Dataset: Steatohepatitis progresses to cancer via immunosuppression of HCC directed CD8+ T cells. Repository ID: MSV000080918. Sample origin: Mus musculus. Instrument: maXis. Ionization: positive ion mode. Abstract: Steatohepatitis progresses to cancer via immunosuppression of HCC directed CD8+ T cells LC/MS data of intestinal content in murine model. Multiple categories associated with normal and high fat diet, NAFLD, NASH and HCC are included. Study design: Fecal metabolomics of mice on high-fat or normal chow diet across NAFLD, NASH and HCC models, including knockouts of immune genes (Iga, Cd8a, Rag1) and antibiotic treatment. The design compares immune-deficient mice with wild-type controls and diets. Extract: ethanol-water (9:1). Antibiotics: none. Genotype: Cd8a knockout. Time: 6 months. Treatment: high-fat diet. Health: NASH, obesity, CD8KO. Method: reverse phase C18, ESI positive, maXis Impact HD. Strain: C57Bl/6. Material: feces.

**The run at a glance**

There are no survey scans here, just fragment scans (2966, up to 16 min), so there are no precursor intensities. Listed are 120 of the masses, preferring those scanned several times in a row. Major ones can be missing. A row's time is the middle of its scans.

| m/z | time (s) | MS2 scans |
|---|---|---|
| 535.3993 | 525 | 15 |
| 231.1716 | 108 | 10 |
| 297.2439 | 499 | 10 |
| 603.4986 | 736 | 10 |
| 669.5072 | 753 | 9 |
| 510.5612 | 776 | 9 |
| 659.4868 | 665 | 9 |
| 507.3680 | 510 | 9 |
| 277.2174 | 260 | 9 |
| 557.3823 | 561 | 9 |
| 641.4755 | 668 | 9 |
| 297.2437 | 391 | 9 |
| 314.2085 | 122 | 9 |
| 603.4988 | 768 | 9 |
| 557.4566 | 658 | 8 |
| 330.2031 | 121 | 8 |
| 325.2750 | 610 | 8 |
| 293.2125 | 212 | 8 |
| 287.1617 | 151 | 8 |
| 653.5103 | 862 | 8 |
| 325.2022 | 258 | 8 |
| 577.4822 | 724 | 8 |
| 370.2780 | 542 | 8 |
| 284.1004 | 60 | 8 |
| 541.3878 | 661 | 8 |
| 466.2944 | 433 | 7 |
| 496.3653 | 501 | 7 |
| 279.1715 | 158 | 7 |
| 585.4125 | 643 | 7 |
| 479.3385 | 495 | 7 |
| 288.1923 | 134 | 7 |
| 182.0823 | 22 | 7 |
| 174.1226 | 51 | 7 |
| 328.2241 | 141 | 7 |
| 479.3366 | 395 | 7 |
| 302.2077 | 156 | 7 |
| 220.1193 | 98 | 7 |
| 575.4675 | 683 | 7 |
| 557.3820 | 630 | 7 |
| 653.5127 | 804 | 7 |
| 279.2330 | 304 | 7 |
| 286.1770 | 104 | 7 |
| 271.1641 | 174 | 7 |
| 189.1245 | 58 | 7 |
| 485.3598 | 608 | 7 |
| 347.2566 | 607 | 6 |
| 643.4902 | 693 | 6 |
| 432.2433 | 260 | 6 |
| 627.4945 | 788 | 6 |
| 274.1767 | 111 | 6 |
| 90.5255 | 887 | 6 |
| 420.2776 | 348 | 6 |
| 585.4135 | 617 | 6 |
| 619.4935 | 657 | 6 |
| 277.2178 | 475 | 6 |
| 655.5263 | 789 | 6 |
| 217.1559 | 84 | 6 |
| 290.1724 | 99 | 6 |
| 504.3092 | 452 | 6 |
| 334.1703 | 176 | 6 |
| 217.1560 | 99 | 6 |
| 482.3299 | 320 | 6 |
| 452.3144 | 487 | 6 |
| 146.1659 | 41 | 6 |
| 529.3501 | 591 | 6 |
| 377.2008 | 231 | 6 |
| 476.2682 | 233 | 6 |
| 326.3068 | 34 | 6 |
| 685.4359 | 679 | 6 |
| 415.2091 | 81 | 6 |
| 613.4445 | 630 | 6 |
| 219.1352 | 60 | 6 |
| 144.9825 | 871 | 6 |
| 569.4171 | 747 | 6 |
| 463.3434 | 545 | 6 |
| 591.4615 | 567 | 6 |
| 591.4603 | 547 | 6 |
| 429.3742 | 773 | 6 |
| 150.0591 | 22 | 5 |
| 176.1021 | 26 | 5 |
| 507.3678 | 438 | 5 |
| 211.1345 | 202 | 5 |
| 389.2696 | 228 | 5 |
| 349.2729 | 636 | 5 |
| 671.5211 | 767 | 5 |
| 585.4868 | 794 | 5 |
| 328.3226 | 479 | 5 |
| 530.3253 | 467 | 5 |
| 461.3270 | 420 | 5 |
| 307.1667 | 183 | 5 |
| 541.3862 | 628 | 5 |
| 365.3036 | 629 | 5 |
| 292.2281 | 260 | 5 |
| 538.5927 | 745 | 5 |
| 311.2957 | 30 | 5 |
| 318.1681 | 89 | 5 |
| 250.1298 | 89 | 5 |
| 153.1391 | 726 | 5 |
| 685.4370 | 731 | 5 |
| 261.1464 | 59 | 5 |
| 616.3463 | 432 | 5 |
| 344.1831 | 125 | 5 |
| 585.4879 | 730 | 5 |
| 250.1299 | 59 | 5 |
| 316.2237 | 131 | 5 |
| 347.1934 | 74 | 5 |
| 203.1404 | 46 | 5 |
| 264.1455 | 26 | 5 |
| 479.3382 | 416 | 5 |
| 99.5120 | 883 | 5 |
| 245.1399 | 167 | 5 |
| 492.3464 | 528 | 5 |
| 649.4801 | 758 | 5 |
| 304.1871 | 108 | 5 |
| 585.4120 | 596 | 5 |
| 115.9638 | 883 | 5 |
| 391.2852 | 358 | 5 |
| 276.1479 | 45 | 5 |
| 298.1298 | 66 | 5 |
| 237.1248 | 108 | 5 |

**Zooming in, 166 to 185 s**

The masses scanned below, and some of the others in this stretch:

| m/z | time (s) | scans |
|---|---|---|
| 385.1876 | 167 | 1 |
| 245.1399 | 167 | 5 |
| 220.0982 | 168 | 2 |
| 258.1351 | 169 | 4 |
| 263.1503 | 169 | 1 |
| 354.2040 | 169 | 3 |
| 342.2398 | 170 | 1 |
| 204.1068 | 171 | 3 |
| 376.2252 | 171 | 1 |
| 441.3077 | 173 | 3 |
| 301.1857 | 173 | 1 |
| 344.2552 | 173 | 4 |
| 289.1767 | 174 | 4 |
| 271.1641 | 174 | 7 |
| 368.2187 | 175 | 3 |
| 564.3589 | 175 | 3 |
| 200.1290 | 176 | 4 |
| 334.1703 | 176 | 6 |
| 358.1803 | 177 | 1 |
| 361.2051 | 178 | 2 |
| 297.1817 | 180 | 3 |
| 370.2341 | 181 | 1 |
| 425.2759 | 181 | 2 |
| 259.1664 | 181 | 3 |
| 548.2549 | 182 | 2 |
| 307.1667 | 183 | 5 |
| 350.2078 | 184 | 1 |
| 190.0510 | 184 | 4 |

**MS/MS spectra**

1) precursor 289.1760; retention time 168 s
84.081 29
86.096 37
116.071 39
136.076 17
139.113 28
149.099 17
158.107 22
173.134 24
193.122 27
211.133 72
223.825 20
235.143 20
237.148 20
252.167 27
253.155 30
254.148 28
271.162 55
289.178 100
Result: Tentative formulas, best first: C13H25N2O5+, score 0.76. If right, neutral C13H24N2O5, [M+H]+. If C13H25N2O5+: fragment formulas: 271.162 C13H23N2O4+, 253.155 C13H21N2O3+, 235.143 C13H19N2O2+, 211.133 C12H19O3+, 193.122 C12H17O2+, 139.113 C9H15O+, 136.076 C8H10NO+, 116.071 C5H10NO2+, 86.096 C5H12N+, 84.081 C5H10N+. Mass differences fit 2 H2O to 253.155, 3 H2O to 235.143, C8H13NO5 to 86.096.

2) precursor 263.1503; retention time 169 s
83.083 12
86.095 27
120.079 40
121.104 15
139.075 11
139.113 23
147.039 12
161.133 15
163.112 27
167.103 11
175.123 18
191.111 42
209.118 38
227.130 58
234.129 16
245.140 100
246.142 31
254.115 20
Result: Mass differences fit H2O to 245.140, 2 H2O to 227.130, 3 H2O to 209.118. By mass alone: 161.133 C12H17+, 139.113 C9H15O+, 86.095 C5H12N+.

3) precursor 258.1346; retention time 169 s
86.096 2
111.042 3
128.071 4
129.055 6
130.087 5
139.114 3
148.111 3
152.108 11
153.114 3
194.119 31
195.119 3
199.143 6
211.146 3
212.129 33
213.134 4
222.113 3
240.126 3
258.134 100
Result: C12H20NO5+; most likely C12H19NO5 as [M+H]+. No structure assigned. (p = 0.70).
Annotated peaks: 258.134 C12H20NO5+ (precursor) | 222.113 C12H16NO3+ loss of 2 H2O | 212.129 C11H18NO3+ loss of CH2O2 | 194.119 C11H16NO2+ loss of CH2O2 + H2O | 152.108 C9H14NO+ | 148.111 C10H14N+ | 130.087 C6H12NO2+ | 129.055 C6H9O3+ | 128.071 C6H10NO2+ | 111.042 C6H7O2+ | 86.096 C5H12N+

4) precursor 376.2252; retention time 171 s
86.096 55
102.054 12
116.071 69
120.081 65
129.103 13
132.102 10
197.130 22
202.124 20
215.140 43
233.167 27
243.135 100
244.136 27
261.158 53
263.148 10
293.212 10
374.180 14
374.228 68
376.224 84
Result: Tentatively Leu-Phe-Pro, CC(C)CC(N)C(=O)NC(Cc1ccccc1)C(=O)N1CCCC1C(=O)O or a related isomer (C20H29N3O4, [M+H]+). This scan alone may not settle the call. (p = 0.50).
Annotated peaks: 376.224 C20H30N3O4+ (precursor) | 293.212 C18H29O3+ loss of C2HN3O | 261.158 C15H21N2O2+ | 243.135 C11H19N2O4+ | 233.167 C14H21N2O+ | 215.140 C10H19N2O3+ | 202.124 C13H16NO+ | 197.130 C10H17N2O2+ | 132.102 C6H14NO2+ | 129.103 C6H13N2O+ | 120.081 C8H10N+ | 116.071 C5H10NO2+ | 102.054 C4H8NO2+ | 86.096 C5H12N+

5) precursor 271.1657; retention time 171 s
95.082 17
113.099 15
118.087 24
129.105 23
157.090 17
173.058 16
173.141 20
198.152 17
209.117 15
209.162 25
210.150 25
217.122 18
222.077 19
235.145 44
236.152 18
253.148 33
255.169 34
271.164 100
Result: Ion formula C13H23N2O4+; adduct and structure open. This scan alone may not settle the call.

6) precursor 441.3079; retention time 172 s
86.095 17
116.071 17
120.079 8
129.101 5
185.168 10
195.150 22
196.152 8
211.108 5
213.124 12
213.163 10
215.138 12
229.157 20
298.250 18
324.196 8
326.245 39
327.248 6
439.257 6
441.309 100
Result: C22H41N4O5+; most likely C22H40N4O5 as [M+H]+. No structure assigned. (p = 0.89).
Annotated peaks: 441.309 C22H41N4O5+ (precursor) | 326.245 C17H32N3O3+ | 215.138 C10H19N2O3+ | 213.163 C16H21+ | 213.124 C10H17N2O3+ | 211.108 C10H15N2O3+ | 195.150 C11H19N2O+ | 129.101 C6H13N2O+ | 120.079 C8H10N+ | 116.071 C5H10NO2+ | 86.095 C5H12N+

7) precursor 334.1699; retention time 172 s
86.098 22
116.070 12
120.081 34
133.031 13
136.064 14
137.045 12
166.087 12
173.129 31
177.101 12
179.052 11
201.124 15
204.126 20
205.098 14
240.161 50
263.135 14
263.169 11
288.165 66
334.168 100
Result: C15H28NO5S+; most likely C15H27NO5S as [M+H]+. No structure assigned. This scan alone may not settle the call. (p = 0.87).
Annotated peaks: 334.168 C15H28NO5S+ (precursor) | 288.165 C14H26NO3S+ loss of CH2O2 | 263.169 C13H27O3S+ loss of C2HNO2 | 240.161 C13H22NO3+ loss of C2H6O2S | 179.052 C10H11OS+ | 166.087 C9H12NO2+ | 137.045 C4H9O5+ | 133.031 C5H9O2S+ | 120.081 C8H10N+ | 116.070 C5H10NO2+ | 86.098 C5H12N+
Candidates for C15H27NO5S [M+H]+, with the chance of each: 0.13 CSCCC(NC(=O)CCCCCCCCC(=O)O)C(=O)O (in silico) | 0.87 something else

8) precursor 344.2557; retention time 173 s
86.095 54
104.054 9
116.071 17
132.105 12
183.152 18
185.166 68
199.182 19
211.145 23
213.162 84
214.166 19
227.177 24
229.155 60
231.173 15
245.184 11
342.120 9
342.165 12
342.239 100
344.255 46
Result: C17H34N3O4+; most likely C17H33N3O4 as [M+H]+. No structure assigned. (p = 0.97).
Annotated peaks: 344.255 C17H34N3O4+ (precursor) | 245.184 C12H25N2O3+ loss of C5H9NO | 229.155 C11H21N2O3+ | 227.177 C12H23N2O2+ | 211.145 C11H19N2O2+ | 199.182 C11H23N2O+ | 185.166 C10H21N2O+ | 116.071 C5H10NO2+ | 86.095 C5H12N+

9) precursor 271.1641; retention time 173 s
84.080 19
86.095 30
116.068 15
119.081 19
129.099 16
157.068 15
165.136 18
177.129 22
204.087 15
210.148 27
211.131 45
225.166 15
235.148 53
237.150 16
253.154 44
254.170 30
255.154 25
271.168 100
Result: Tentative composition C13H23N2O4+. This scan alone may not settle the call.

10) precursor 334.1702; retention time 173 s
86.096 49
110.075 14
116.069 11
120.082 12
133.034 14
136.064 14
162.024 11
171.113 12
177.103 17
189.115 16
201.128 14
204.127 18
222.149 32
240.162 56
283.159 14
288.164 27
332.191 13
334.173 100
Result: Mass differences fit CH2O2 to 288.164. By mass alone: 116.069 C5H10NO2+, 86.096 C5H12N+.

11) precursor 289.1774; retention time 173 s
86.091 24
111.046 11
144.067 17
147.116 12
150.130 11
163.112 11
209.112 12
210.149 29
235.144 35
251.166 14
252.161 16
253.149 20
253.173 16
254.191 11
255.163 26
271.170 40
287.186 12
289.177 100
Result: Mass differences fit 3 H2O to 235.144.

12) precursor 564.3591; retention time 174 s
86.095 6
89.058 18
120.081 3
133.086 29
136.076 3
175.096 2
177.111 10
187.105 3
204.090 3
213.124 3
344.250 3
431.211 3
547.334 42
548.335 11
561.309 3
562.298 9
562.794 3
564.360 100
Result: Likely dodecaethylene glycol, OCCOCCOCCOCCOCCOCCOCCOCCOCCOCCOCCOCCO (C24H50O13, [M+NH4]+). (p = 0.83).
Annotated peaks: 564.360 C24H54NO13+ (precursor) | 547.334 C24H51O13+ loss of NH3 | 177.111 C8H17O4+ (piece *CCOCCOCCOCCO) | 175.096 C8H15O4+ | 133.086 C6H13O3+ (piece *CCOCCOCCO) | 89.058 C4H9O2+ (piece *CCOCCO)
Candidates for C24H50O13 [M+NH4]+, with the chance of each: 0.83 dodecaethylene glycol, OCCOCCOCCOCCOCCOCCOCCOCCOCCOCCOCCOCCO | 0.17 something else

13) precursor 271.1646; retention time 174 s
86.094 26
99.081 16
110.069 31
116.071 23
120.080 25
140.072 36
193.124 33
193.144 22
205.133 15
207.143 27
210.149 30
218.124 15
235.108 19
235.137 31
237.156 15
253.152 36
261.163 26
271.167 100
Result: Tentative composition C13H23N2O4+. This scan alone may not settle the call.

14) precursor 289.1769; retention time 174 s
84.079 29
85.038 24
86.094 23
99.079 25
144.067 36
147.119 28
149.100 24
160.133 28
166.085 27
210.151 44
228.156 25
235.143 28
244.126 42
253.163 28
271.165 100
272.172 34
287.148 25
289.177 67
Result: Mass differences fit H2O to 271.165, C5H7NO3 to 160.133. By mass alone: 85.038 C3H5N2O+.

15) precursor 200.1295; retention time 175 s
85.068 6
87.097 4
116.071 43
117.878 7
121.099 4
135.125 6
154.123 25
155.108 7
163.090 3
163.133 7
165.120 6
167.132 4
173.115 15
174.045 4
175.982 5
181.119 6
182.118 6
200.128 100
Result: C10H18NO3+; most likely C10H17NO3 as [M+H]+. No structure assigned. (p = 0.72).
Annotated peaks: 200.128 C10H18NO3+ (precursor) | 182.118 C10H16NO2+ loss of H2O | 155.108 C9H15O2+ loss of CH3NO | 154.123 C9H16NO+ loss of CH2O2 | 116.071 C5H10NO2+ loss of C5H8O

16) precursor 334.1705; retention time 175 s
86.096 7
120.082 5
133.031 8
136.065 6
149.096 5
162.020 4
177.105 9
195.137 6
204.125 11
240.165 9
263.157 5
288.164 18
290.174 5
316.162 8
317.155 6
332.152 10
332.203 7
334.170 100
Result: Tentative composition C15H28NO5S+. This scan alone may not settle the call.

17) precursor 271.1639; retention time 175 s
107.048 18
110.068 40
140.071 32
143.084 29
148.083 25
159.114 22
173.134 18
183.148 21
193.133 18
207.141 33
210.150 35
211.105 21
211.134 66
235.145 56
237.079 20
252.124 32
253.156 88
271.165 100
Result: Tentative composition C13H23N2O4+. This scan alone may not settle the call. (p = 0.61).
Annotated peaks: 271.165 C13H23N2O4+ (precursor) | 253.156 C13H21N2O3+ loss of H2O | 235.145 C13H19N2O2+ loss of 2 H2O | 211.134 C12H19O3+ loss of CH4N2O | 210.150 C12H20NO2+ loss of CH3NO2 | 193.133 C11H17N2O+ loss of C2H6O3 | 183.148 C10H19N2O+ loss of C3H4O3 | 159.114 C7H15N2O2+ | 143.084 C11H11+ | 140.071 C7H10NO2+ | 107.048 C7H7O+

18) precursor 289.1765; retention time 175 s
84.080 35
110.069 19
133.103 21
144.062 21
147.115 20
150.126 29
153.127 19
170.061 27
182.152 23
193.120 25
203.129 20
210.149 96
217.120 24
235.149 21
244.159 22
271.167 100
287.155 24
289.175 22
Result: Mass differences fit H2O to 271.167. By mass alone: 84.080 C5H10N+.

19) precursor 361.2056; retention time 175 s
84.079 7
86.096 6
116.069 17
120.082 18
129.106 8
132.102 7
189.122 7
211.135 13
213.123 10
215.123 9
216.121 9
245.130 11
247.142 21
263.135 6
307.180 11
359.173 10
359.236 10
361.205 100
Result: By mass alone: 86.096 C5H12N+, 84.079 C5H10N+.

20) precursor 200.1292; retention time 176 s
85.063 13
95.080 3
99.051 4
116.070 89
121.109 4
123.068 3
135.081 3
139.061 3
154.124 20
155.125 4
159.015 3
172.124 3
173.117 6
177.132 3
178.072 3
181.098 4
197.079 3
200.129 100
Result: C10H18NO3+; most likely C10H17NO3 as [M+H]+. No structure assigned. This scan alone may not settle the call. (p = 0.85).
Annotated peaks: 200.129 C10H18NO3+ (precursor) | 173.117 C9H17O3+ loss of HCN | 154.124 C9H16NO+ loss of CH2O2 | 116.070 C5H10NO2+ loss of C5H8O

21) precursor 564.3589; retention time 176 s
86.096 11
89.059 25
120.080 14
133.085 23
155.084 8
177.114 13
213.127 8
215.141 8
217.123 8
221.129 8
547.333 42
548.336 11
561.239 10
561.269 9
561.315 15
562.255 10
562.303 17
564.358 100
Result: Tentative composition C24H54NO13+. (p = 0.61).
Annotated peaks: 564.358 C24H54NO13+ (precursor) | 547.333 C24H51O13+ loss of NH3 | 217.123 C14H17O2+ | 215.141 C15H19O+ | 213.127 C15H17O+ | 177.114 C8H17O4+ | 155.084 C12H11+ | 133.085 C6H13O3+ | 89.059 C4H9O2+

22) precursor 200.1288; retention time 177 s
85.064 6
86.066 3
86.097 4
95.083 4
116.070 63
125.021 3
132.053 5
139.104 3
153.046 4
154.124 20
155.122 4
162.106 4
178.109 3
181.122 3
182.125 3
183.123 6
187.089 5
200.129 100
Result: C10H18NO3+; most likely C10H17NO3 as [M+H]+. No structure assigned. This scan alone may not settle the call. (p = 0.85).
Annotated peaks: 200.129 C10H18NO3+ (precursor) | 154.124 C9H16NO+ loss of CH2O2 | 116.070 C5H10NO2+ loss of C5H8O | 86.097 C5H12N+ | 85.064 C5H9O+

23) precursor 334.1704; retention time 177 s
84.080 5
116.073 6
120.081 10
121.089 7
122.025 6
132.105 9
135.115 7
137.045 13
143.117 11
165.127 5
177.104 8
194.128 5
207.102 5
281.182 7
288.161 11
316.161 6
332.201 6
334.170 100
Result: Tentative composition C15H28NO5S+. This scan alone may not settle the call.

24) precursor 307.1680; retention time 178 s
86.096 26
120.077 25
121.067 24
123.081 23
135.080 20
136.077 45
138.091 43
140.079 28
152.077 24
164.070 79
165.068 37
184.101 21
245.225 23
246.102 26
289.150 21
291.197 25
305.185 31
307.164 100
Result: Tentative composition C16H23N2O4+. This scan alone may not settle the call. (p = 0.71).
Annotated peaks: 307.164 C16H23N2O4+ (precursor) | 165.068 C13H9+ | 164.070 C9H10NO2+ | 138.091 C8H12NO+ | 135.080 C9H11O+ | 123.081 C8H11O+ | 86.096 C5H12N+

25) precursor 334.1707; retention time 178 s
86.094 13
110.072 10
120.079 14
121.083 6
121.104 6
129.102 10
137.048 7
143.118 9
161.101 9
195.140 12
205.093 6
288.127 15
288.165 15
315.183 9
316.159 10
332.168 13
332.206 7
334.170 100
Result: C15H28NO5S+; most likely C15H27NO5S as [M+H]+. No structure assigned. This scan alone may not settle the call. (p = 0.74).
Annotated peaks: 334.170 C15H28NO5S+ (precursor) | 316.159 C15H26NO4S+ loss of H2O | 288.165 C14H26NO3S+ loss of CH2O2 | 288.127 C13H22NO4S+ loss of C2H6O | 195.140 C12H19O2+ | 120.079 C8H10N+
Candidates for C15H27NO5S [M+H]+, with the chance of each: 0.12 CSCCC(NC(=O)CCCCCCCCC(=O)O)C(=O)O (in silico) | 0.88 something else

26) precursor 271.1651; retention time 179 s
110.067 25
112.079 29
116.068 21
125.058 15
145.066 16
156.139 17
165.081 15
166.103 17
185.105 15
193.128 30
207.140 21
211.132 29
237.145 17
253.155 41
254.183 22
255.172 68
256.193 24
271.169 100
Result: Mass differences fit H2O to 253.155.

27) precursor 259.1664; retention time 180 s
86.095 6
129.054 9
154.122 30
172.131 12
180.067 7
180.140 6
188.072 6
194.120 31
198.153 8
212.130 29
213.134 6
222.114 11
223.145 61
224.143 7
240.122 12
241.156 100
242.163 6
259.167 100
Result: C12H23N2O4+; most likely C12H22N2O4 as [M+H]+. No structure assigned. This scan alone may not settle the call. (p = 0.73).
Annotated peaks: 259.167 C12H23N2O4+ (precursor) | 241.156 C12H21N2O3+ loss of H2O | 223.145 C12H19N2O2+ loss of 2 H2O | 212.130 C11H18NO3+ loss of CH5NO | 180.140 C11H18NO+ loss of CH5NO3 | 172.131 C9H18NO2+ loss of C3H5NO2 | 154.122 C9H16NO+ | 129.054 C6H9O3+ | 86.095 C5H12N+

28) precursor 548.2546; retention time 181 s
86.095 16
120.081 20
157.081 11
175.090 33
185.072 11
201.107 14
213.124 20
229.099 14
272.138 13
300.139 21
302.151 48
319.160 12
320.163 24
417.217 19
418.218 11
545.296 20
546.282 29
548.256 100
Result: Tentative composition C22H38N5O11+. This spectrum alone may not be enough to confirm it. (p = 0.73).
Annotated peaks: 548.256 C22H38N5O11+ (precursor) | 319.160 C12H23N4O6+ | 213.124 C10H17N2O3+ | 185.072 C11H9N2O+ | 120.081 C8H10N+ | 86.095 C5H12N+

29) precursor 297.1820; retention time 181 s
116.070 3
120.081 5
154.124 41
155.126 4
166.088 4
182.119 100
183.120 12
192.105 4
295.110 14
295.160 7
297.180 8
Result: C15H25N2O4+; most likely C15H24N2O4 as [M+H]+. No structure assigned. This scan alone may not settle the call. (p = 0.80).
Annotated peaks: 297.180 C15H25N2O4+ (precursor) | 182.119 C10H16NO2+ | 120.081 C8H10N+

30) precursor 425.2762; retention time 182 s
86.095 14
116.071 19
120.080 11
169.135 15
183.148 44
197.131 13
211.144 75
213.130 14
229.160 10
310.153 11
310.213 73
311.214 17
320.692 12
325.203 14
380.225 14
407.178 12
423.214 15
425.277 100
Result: Tentative composition C21H37N4O5+. (p = 0.58).
Annotated peaks: 425.277 C21H37N4O5+ (precursor) | 310.213 C16H28N3O3+ | 229.160 C16H21O+ | 211.144 C11H19N2O2+ | 197.131 C15H17+ | 183.148 C10H19N2O+ | 169.135 C9H17N2O+ | 120.080 C8H10N+ | 116.071 C5H10NO2+ | 86.095 C5H12N+

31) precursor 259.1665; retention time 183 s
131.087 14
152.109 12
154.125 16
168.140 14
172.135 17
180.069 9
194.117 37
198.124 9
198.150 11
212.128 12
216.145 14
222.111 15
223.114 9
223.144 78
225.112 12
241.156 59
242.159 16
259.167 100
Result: C12H23N2O4+; most likely C12H22N2O4 as [M+H]+. No structure assigned. This scan alone may not settle the call. (p = 0.73).
Annotated peaks: 259.167 C12H23N2O4+ (precursor) | 241.156 C12H21N2O3+ loss of H2O | 223.144 C12H19N2O2+ loss of 2 H2O | 212.128 C11H18NO3+ loss of CH5NO | 198.150 C11H20NO2+ loss of CH3NO2 | 194.117 C11H16NO2+ | 168.140 C10H18NO+ loss of C2H5NO3 | 152.109 C9H14NO+ | 131.087 C10H11+

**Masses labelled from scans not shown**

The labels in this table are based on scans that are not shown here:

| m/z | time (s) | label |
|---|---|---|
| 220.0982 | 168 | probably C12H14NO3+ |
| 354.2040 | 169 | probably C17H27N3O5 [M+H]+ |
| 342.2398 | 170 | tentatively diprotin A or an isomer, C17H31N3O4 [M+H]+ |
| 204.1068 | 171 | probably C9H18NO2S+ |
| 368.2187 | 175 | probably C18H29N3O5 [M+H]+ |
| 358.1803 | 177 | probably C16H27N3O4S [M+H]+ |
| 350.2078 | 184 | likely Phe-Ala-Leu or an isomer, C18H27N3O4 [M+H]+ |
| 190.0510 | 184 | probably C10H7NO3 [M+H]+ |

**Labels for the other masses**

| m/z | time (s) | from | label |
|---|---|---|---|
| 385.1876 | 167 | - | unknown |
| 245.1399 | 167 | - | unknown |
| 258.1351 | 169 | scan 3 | probably C12H19NO5 [M+H]+ |
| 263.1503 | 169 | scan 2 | unknown |
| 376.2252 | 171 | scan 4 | tentatively Leu-Phe-Pro or an isomer, C20H29N3O4 [M+H]+ |
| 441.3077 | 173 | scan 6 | probably C22H40N4O5 [M+H]+ |
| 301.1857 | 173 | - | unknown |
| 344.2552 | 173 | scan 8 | probably C17H33N3O4 [M+H]+ |
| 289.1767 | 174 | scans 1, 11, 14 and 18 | unknown |
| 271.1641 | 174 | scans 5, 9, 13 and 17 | probably C13H23N2O4+ |
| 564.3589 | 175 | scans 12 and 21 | likely dodecaethylene glycol, C24H50O13 [M+NH4]+, usually a lab contaminant |
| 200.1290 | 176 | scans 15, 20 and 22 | probably C10H17NO3 [M+H]+ |
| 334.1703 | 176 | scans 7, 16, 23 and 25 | probably C15H27NO5S [M+H]+ |
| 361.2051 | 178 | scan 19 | unknown |
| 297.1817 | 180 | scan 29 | probably C15H24N2O4 [M+H]+ |
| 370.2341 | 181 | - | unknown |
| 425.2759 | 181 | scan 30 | tentatively C21H37N4O5+ |
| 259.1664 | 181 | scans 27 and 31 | probably C12H22N2O4 [M+H]+ |
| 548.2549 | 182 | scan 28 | tentatively C22H38N5O11+ |
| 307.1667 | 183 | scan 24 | tentatively C16H23N2O4+ |